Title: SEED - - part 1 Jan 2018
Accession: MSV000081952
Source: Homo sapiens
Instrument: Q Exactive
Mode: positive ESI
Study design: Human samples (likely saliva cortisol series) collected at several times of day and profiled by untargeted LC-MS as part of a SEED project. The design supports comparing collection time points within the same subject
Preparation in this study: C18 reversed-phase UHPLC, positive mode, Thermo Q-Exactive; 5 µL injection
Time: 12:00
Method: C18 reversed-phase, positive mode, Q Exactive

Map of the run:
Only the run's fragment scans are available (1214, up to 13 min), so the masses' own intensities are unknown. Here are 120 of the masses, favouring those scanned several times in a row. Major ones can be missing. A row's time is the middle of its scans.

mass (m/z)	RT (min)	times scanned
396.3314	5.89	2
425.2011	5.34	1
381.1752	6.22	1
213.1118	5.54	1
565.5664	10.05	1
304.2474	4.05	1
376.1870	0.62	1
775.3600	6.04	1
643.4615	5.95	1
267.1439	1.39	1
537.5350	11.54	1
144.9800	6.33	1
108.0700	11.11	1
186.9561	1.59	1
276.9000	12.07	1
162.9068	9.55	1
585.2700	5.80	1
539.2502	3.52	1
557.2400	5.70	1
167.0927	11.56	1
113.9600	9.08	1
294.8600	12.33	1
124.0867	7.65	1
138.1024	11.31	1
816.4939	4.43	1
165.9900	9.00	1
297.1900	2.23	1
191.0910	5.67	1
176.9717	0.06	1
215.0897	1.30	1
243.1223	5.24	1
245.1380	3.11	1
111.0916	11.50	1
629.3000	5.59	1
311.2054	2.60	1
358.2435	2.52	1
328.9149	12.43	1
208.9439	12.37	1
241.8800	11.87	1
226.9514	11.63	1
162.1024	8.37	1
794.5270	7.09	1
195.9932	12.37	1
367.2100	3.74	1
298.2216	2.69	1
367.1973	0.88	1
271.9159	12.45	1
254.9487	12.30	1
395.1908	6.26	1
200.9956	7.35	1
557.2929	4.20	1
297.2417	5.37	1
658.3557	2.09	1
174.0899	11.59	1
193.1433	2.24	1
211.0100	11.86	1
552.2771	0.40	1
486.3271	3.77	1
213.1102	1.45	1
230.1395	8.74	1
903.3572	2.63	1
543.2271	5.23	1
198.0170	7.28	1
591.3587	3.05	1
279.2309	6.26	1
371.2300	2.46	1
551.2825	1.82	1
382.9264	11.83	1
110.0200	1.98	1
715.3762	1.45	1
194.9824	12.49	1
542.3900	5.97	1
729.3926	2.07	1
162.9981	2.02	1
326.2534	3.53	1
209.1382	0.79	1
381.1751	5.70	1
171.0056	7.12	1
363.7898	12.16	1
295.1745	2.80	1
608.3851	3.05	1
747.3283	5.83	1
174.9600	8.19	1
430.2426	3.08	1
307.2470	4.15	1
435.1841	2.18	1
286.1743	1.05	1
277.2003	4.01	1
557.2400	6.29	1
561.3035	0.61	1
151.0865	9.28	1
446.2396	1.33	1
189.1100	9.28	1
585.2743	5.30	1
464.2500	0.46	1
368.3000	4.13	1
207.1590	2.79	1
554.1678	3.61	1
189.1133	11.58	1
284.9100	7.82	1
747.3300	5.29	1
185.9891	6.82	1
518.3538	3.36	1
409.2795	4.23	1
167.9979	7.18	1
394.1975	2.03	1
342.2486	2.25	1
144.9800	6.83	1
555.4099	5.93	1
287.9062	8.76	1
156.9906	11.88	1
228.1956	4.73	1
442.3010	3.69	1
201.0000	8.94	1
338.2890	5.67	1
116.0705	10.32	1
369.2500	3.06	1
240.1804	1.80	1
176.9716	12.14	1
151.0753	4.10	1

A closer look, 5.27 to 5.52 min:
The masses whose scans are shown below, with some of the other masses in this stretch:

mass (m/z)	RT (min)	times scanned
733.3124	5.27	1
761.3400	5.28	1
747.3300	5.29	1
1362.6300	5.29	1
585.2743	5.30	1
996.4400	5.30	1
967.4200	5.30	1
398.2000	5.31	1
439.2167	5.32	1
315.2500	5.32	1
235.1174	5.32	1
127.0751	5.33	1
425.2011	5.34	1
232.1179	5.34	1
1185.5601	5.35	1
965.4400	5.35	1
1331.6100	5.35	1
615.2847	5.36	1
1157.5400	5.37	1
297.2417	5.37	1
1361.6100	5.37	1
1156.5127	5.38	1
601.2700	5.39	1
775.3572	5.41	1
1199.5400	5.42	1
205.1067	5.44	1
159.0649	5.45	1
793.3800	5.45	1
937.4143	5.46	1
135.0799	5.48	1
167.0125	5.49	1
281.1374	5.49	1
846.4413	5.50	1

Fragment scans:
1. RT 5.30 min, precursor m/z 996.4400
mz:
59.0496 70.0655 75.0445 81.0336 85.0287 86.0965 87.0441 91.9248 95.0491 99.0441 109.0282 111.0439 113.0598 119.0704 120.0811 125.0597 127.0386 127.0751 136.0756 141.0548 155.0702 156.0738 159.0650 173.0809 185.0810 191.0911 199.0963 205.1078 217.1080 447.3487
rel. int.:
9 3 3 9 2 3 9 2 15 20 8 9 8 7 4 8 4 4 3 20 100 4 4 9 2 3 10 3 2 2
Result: Small ions: 155.0702 C8H11O3+, 141.0548 C7H9O3+, 125.0597 C7H9O2+, 119.0704 C5H11O3+, 113.0598 C6H9O2+, 111.0439 C6H7O2+, 99.0441 C5H7O2+, 95.0491 C6H7O+, 87.0441 C4H7O2+, 81.0336 C5H5O+, 59.0496 C3H7O+. Formula: undetermined. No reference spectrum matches.

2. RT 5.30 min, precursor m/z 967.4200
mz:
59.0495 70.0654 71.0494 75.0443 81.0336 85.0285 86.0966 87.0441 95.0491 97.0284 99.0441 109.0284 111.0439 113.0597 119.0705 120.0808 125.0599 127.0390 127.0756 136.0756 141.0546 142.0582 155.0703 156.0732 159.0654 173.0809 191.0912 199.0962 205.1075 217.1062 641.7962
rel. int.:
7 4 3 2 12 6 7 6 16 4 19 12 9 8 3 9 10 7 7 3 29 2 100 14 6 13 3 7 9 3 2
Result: Small ions: 155.0703 C8H11O3+, 141.0546 C7H9O3+, 127.0756 C7H11O2+, 127.0390 C6H7O3+, 125.0599 C7H9O2+, 120.0808 C8H10N+, 113.0597 C6H9O2+, 111.0439 C6H7O2+, 109.0284 C6H5O2+, 99.0441 C5H7O2+, 95.0491 C6H7O+, 87.0441 C4H7O2+, 86.0966 C5H12N+, 85.0285 C4H5O2+, 81.0336 C5H5O+, 59.0495 C3H7O+. Formula: undetermined. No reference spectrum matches.

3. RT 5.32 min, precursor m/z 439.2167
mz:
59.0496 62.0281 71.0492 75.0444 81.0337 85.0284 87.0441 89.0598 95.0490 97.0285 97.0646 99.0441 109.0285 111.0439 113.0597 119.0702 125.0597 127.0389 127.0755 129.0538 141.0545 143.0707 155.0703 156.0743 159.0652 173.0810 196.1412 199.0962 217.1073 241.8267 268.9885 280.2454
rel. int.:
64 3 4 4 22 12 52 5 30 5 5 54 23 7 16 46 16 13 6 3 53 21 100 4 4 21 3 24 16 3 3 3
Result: Ion formula probably C19H35O11+. Estimated probability 0.81.
Fragment ions: 59.0496 C3H7O+ | 71.0492 C4H7O+ | 75.0444 C3H7O2+ | 81.0337 C5H5O+ | 85.0284 C4H5O2+ | 87.0441 C4H7O2+ | 89.0598 C4H9O2+ | 95.0490 C6H7O+ | 97.0285 C5H5O2+ | 97.0646 C6H9O+ | 99.0441 C5H7O2+ | 109.0285 C6H5O2+ | 111.0439 C6H7O2+ | 113.0597 C6H9O2+ | 119.0702 C5H11O3+ | 125.0597 C7H9O2+ | 127.0389 C6H7O3+ | 127.0755 C7H11O2+ | 141.0545 C7H9O3+ | 143.0707 C7H11O3+ | 155.0703 C8H11O3+ | 159.0652 C7H11O4+ | 173.0810 C8H13O4+ | 199.0962 C10H15O4+ | 217.1073 C10H17O5+

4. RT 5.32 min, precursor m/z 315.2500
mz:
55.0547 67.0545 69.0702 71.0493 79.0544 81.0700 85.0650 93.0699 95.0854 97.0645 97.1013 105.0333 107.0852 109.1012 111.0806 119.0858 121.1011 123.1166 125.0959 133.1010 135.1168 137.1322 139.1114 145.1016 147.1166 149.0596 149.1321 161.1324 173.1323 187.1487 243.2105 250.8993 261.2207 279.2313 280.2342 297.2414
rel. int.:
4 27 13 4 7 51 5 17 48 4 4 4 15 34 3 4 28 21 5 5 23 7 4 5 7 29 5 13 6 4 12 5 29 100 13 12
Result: Small ions: 109.1012 C8H13+, 107.0852 C8H11+, 95.0854 C7H11+, 93.0699 C7H9+, 81.0700 C6H9+, 79.0544 C6H7+, 69.0702 C5H9+, 67.0545 C5H7+. Formula: undetermined. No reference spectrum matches.

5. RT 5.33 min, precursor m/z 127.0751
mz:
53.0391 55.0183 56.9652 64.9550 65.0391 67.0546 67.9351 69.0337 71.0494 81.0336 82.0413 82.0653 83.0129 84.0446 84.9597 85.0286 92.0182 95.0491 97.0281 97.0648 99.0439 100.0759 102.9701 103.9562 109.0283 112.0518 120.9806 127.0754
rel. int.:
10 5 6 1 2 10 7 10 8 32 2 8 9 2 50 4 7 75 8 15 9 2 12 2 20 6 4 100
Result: C7H11O2+; most likely C7H10O2 as [M+H]+. No structure assigned. Estimated probability 0.72.
Fragment ions: 53.0391 C4H5+ loss of C3H6O2 | 55.0183 C3H3O+ loss of C4H8O | 67.0546 C5H7+ loss of C2H4O2 | 69.0337 C4H5O+ loss of C3H6O | 71.0494 C4H7O+ loss of C3H4O | 81.0336 C5H5O+ loss of C2H6O | 83.0129 C4H3O2+ loss of C3H8 | 85.0286 C4H5O2+ loss of C3H6 | 95.0491 C6H7O+ loss of CH4O | 97.0281 C5H5O2+ loss of C2H6 | 97.0648 C6H9O+ loss of CH2O | 99.0439 C5H7O2+ loss of C2H4 | 127.0754 C7H11O2+ (precursor)

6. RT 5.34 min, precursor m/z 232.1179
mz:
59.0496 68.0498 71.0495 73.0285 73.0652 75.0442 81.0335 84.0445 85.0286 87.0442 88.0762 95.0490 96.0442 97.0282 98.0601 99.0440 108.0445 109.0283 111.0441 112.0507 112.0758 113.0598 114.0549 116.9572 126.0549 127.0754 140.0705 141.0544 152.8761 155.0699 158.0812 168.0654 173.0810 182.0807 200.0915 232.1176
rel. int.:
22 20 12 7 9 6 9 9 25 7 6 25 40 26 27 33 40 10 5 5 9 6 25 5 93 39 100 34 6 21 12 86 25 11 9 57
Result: Ion formula probably C10H18NO5+. Estimated probability 0.81.
Fragment ions: 59.0496 C3H7O+ loss of C7H11NO4 | 68.0498 C4H6N+ loss of C6H12O5 | 71.0495 C4H7O+ loss of C6H11NO4 | 73.0285 C3H5O2+ loss of C7H13NO3 | 73.0652 C4H9O+ loss of C6H9NO4 | 75.0442 C3H7O2+ loss of C7H11NO3 | 81.0335 C5H5O+ loss of C5H13NO4 | 84.0445 C4H6NO+ loss of C6H12O4 | 85.0286 C4H5O2+ loss of C6H13NO3 | 87.0442 C4H7O2+ loss of C6H11NO3 | 88.0762 C4H10NO+ loss of C6H8O4 | 95.0490 C6H7O+ loss of C4H11NO4 | 96.0442 C5H6NO+ loss of C5H12O4 | 97.0282 C5H5O2+ loss of C5H13NO3 | 98.0601 C5H8NO+ loss of C5H10O4 | 99.0440 C5H7O2+ loss of C5H11NO3 | 108.0445 C6H6NO+ | 109.0283 C6H5O2+ | 111.0441 C6H7O2+ loss of C4H11NO3 | 112.0758 C6H10NO+ loss of C4H8O4 | 113.0598 C6H9O2+ loss of C4H9NO3 | 114.0549 C5H8NO2+ loss of C5H10O3 | 126.0549 C6H8NO2+ loss of C4H10O3 | 127.0754 C7H11O2+ loss of C3H7NO3 | 140.0705 C7H10NO2+ loss of C3H8O3 | 141.0544 C7H9O3+ loss of C3H9NO2 | 155.0699 C8H11O3+ loss of C2H7NO2 | 158.0812 C7H12NO3+ loss of C3H6O2 | 168.0654 C8H10NO3+ | 173.0810 C8H13O4+ loss of C2H5NO | 182.0807 C9H12NO3+ | 200.0915 C9H14NO4+ loss of CH4O | 232.1176 C10H18NO5+ (precursor)

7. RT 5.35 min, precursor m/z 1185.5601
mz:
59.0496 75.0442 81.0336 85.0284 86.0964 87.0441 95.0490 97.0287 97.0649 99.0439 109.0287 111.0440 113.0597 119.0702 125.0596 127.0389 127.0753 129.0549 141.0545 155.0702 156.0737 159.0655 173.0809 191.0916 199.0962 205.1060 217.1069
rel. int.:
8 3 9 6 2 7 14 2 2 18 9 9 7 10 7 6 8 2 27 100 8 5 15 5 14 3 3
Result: Small ions: 155.0702 C8H11O3+, 141.0545 C7H9O3+, 127.0753 C7H11O2+, 127.0389 C6H7O3+, 125.0596 C7H9O2+, 119.0702 C5H11O3+, 113.0597 C6H9O2+, 111.0440 C6H7O2+, 109.0287 C6H5O2+, 99.0439 C5H7O2+, 95.0490 C6H7O+, 87.0441 C4H7O2+, 85.0284 C4H5O2+, 81.0336 C5H5O+, 59.0496 C3H7O+. Formula: undetermined. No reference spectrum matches.

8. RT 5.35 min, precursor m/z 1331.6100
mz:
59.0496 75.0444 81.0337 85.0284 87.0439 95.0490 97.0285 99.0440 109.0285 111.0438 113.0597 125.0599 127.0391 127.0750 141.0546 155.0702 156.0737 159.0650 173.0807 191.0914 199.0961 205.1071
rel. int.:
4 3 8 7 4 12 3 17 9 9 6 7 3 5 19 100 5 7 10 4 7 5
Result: Small ions: 155.0702 C8H11O3+, 141.0546 C7H9O3+, 125.0599 C7H9O2+, 113.0597 C6H9O2+, 109.0285 C6H5O2+, 99.0440 C5H7O2+, 95.0490 C6H7O+, 85.0284 C4H5O2+, 81.0337 C5H5O+. Formula: undetermined. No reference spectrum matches.

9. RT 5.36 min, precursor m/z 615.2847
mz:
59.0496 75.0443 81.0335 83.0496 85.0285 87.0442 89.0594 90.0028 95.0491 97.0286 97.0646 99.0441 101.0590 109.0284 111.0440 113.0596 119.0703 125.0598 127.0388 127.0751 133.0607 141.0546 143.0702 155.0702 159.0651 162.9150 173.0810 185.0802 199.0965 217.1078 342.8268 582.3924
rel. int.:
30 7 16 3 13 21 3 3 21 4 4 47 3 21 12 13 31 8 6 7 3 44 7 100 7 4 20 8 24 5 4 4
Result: Small ions: 155.0702 C8H11O3+, 143.0702 C7H11O3+, 141.0546 C7H9O3+, 125.0598 C7H9O2+, 119.0703 C5H11O3+, 113.0596 C6H9O2+, 111.0440 C6H7O2+, 109.0284 C6H5O2+, 99.0441 C5H7O2+, 95.0491 C6H7O+, 87.0442 C4H7O2+, 85.0285 C4H5O2+, 81.0335 C5H5O+, 75.0443 C3H7O2+, 59.0496 C3H7O+. Formula: undetermined. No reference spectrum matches.

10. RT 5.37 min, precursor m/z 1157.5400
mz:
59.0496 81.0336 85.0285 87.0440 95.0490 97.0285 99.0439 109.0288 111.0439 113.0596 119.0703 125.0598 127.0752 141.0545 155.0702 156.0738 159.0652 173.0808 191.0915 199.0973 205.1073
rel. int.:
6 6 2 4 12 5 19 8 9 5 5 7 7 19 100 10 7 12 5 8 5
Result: Small ions: 155.0702 C8H11O3+, 141.0545 C7H9O3+, 127.0752 C7H11O2+, 125.0598 C7H9O2+, 111.0439 C6H7O2+, 109.0288 C6H5O2+, 99.0439 C5H7O2+, 95.0490 C6H7O+, 81.0336 C5H5O+, 59.0496 C3H7O+. Formula: undetermined. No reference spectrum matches.

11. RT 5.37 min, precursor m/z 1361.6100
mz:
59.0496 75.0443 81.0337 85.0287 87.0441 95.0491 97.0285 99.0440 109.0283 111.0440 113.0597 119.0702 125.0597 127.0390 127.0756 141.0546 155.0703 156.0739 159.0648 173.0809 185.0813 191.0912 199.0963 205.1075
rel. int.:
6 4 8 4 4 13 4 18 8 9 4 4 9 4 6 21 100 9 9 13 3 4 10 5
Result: Small ions: 155.0703 C8H11O3+, 141.0546 C7H9O3+, 127.0756 C7H11O2+, 125.0597 C7H9O2+, 111.0440 C6H7O2+, 109.0283 C6H5O2+, 99.0440 C5H7O2+, 95.0491 C6H7O+, 81.0337 C5H5O+, 59.0496 C3H7O+. Formula: undetermined. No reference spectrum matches.

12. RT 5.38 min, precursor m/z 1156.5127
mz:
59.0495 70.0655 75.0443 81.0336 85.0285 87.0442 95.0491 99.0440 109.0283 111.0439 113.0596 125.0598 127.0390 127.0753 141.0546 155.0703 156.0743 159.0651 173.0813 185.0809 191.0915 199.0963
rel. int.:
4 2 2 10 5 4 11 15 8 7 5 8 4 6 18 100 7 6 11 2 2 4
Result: Small ions: 155.0703 C8H11O3+, 141.0546 C7H9O3+, 127.0753 C7H11O2+, 125.0598 C7H9O2+, 111.0439 C6H7O2+, 109.0283 C6H5O2+, 99.0440 C5H7O2+, 95.0491 C6H7O+, 85.0285 C4H5O2+, 81.0336 C5H5O+. Formula: undetermined. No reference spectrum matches.

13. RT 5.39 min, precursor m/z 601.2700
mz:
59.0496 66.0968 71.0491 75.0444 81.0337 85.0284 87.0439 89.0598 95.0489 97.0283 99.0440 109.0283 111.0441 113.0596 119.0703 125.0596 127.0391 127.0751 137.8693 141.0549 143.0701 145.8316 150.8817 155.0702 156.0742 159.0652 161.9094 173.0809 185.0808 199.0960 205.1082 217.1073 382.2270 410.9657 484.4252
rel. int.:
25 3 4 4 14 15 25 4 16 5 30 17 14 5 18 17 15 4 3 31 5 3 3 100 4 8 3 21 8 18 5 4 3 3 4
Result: Ion formula probably C25H45O16+. Estimated probability 0.64.
Fragment ions: 59.0496 C3H7O+ | 75.0444 C3H7O2+ | 81.0337 C5H5O+ | 85.0284 C4H5O2+ | 87.0439 C4H7O2+ | 95.0489 C6H7O+ | 97.0283 C5H5O2+ | 99.0440 C5H7O2+ | 109.0283 C6H5O2+ | 111.0441 C6H7O2+ | 113.0596 C6H9O2+ | 119.0703 C5H11O3+ | 125.0596 C7H9O2+ | 127.0391 C6H7O3+ | 141.0549 C7H9O3+ | 143.0701 C7H11O3+ | 155.0702 C8H11O3+ | 159.0652 C7H11O4+ | 173.0809 C8H13O4+ | 185.0808 C9H13O4+ | 199.0960 C10H15O4+ | 217.1073 C10H17O5+

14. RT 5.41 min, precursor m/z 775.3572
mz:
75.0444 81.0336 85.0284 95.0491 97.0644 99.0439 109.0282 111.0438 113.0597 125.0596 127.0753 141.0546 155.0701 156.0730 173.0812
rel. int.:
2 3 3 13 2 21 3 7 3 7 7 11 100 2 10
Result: Small ions: 155.0701 C8H11O3+, 141.0546 C7H9O3+, 127.0753 C7H11O2+, 125.0596 C7H9O2+, 99.0439 C5H7O2+, 95.0491 C6H7O+. Formula: undetermined. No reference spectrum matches.

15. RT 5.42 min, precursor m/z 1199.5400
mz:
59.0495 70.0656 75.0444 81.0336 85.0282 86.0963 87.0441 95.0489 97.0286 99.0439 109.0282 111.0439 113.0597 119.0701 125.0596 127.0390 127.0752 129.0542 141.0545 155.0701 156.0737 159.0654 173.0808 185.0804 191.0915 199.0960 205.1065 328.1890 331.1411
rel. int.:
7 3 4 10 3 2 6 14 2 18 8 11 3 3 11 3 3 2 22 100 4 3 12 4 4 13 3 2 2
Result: Small ions: 155.0701 C8H11O3+, 141.0545 C7H9O3+, 125.0596 C7H9O2+, 111.0439 C6H7O2+, 99.0439 C5H7O2+, 87.0441 C4H7O2+, 81.0336 C5H5O+, 59.0495 C3H7O+. Formula: undetermined. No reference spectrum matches.

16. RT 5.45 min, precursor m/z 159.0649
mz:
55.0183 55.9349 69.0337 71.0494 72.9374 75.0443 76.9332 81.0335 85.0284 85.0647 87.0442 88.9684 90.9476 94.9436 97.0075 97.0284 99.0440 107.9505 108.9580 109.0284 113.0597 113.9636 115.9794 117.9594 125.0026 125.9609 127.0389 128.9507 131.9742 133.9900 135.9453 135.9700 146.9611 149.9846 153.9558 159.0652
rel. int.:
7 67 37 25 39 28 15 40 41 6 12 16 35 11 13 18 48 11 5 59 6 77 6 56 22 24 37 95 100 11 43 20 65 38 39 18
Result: Ion formula probably C7H11O4+. Much of the strong signal is not assigned to this ion.

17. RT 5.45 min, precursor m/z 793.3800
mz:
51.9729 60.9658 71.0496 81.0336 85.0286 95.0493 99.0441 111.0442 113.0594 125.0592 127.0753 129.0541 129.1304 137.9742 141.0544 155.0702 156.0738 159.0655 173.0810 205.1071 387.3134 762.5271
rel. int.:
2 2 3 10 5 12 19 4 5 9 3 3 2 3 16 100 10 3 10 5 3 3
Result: Small ions: 155.0702 C8H11O3+, 141.0544 C7H9O3+, 99.0441 C5H7O2+, 95.0493 C6H7O+, 81.0336 C5H5O+. Formula: undetermined. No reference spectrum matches.

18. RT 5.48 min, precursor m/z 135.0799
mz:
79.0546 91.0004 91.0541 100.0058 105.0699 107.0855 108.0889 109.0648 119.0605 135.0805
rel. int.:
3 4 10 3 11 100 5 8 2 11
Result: C9H11O+; most likely C9H10O as [M+H]+. No structure assigned. Estimated probability 0.88. Likely class: Benzene and substituted derivatives.
Fragment ions: 91.0541 C7H7+ loss of C2H4O | 105.0699 C8H9+ loss of CH2O | 107.0855 C8H11+ loss of CO | 109.0648 C7H9O+ loss of C2H2 | 135.0805 C9H11O+ (precursor)
Ranked candidates for C9H10O [M+H]+: 3,4-Dimethylbenzaldehyde, Cc1ccc(C=O)cc1C, p=0.15 | 2,4-Dimethylbenzaldehyde, Cc1ccc(C=O)c(C)c1, p=0.07 | 3,5-Dimethylbenzaldehyde, Cc1cc(C)cc(C=O)c1, p=0.04 | none of these, p=0.74

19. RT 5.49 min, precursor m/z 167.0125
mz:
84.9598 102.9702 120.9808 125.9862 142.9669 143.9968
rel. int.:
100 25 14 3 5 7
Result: Likely inorganic or metal-containing ion. Estimated probability 0.80.

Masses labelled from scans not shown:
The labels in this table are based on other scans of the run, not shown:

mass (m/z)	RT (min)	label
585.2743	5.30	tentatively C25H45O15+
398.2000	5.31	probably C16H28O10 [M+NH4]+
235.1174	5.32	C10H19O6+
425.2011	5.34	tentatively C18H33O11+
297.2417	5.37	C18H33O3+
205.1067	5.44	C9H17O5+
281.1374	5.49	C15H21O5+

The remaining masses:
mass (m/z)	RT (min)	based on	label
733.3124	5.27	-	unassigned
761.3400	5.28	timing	probably [2M+H]+ of the molecule that gives 398.2000 (C16H28O10)
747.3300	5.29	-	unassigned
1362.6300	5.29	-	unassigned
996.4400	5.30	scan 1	unassigned
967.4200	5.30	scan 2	unassigned
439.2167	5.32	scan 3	tentatively C19H35O11+
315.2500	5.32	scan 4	unassigned
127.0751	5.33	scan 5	probably C7H10O2 [M+H]+
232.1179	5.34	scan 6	tentatively C10H18NO5+
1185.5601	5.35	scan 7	unassigned
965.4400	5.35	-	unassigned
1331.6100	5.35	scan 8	unassigned
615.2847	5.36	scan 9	unassigned
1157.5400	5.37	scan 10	unassigned
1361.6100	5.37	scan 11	unassigned
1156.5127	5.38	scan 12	unassigned
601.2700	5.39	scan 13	tentatively C25H45O16+
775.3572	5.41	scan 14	unassigned
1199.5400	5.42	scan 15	unassigned
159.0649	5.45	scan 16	tentatively C7H11O4+ (the spectrum may be mixed)
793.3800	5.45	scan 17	unassigned
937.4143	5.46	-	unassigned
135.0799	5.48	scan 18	probably C9H10O [M+H]+
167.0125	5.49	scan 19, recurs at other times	probably an inorganic or metal-containing ion (perhaps background, or a peak's tail)
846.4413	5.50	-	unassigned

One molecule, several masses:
- At 5.31 min, 2 masses probably come from one molecule, C16H28O10: 398.2000 [M+NH4]+ and 761.3400 [2M+H]+.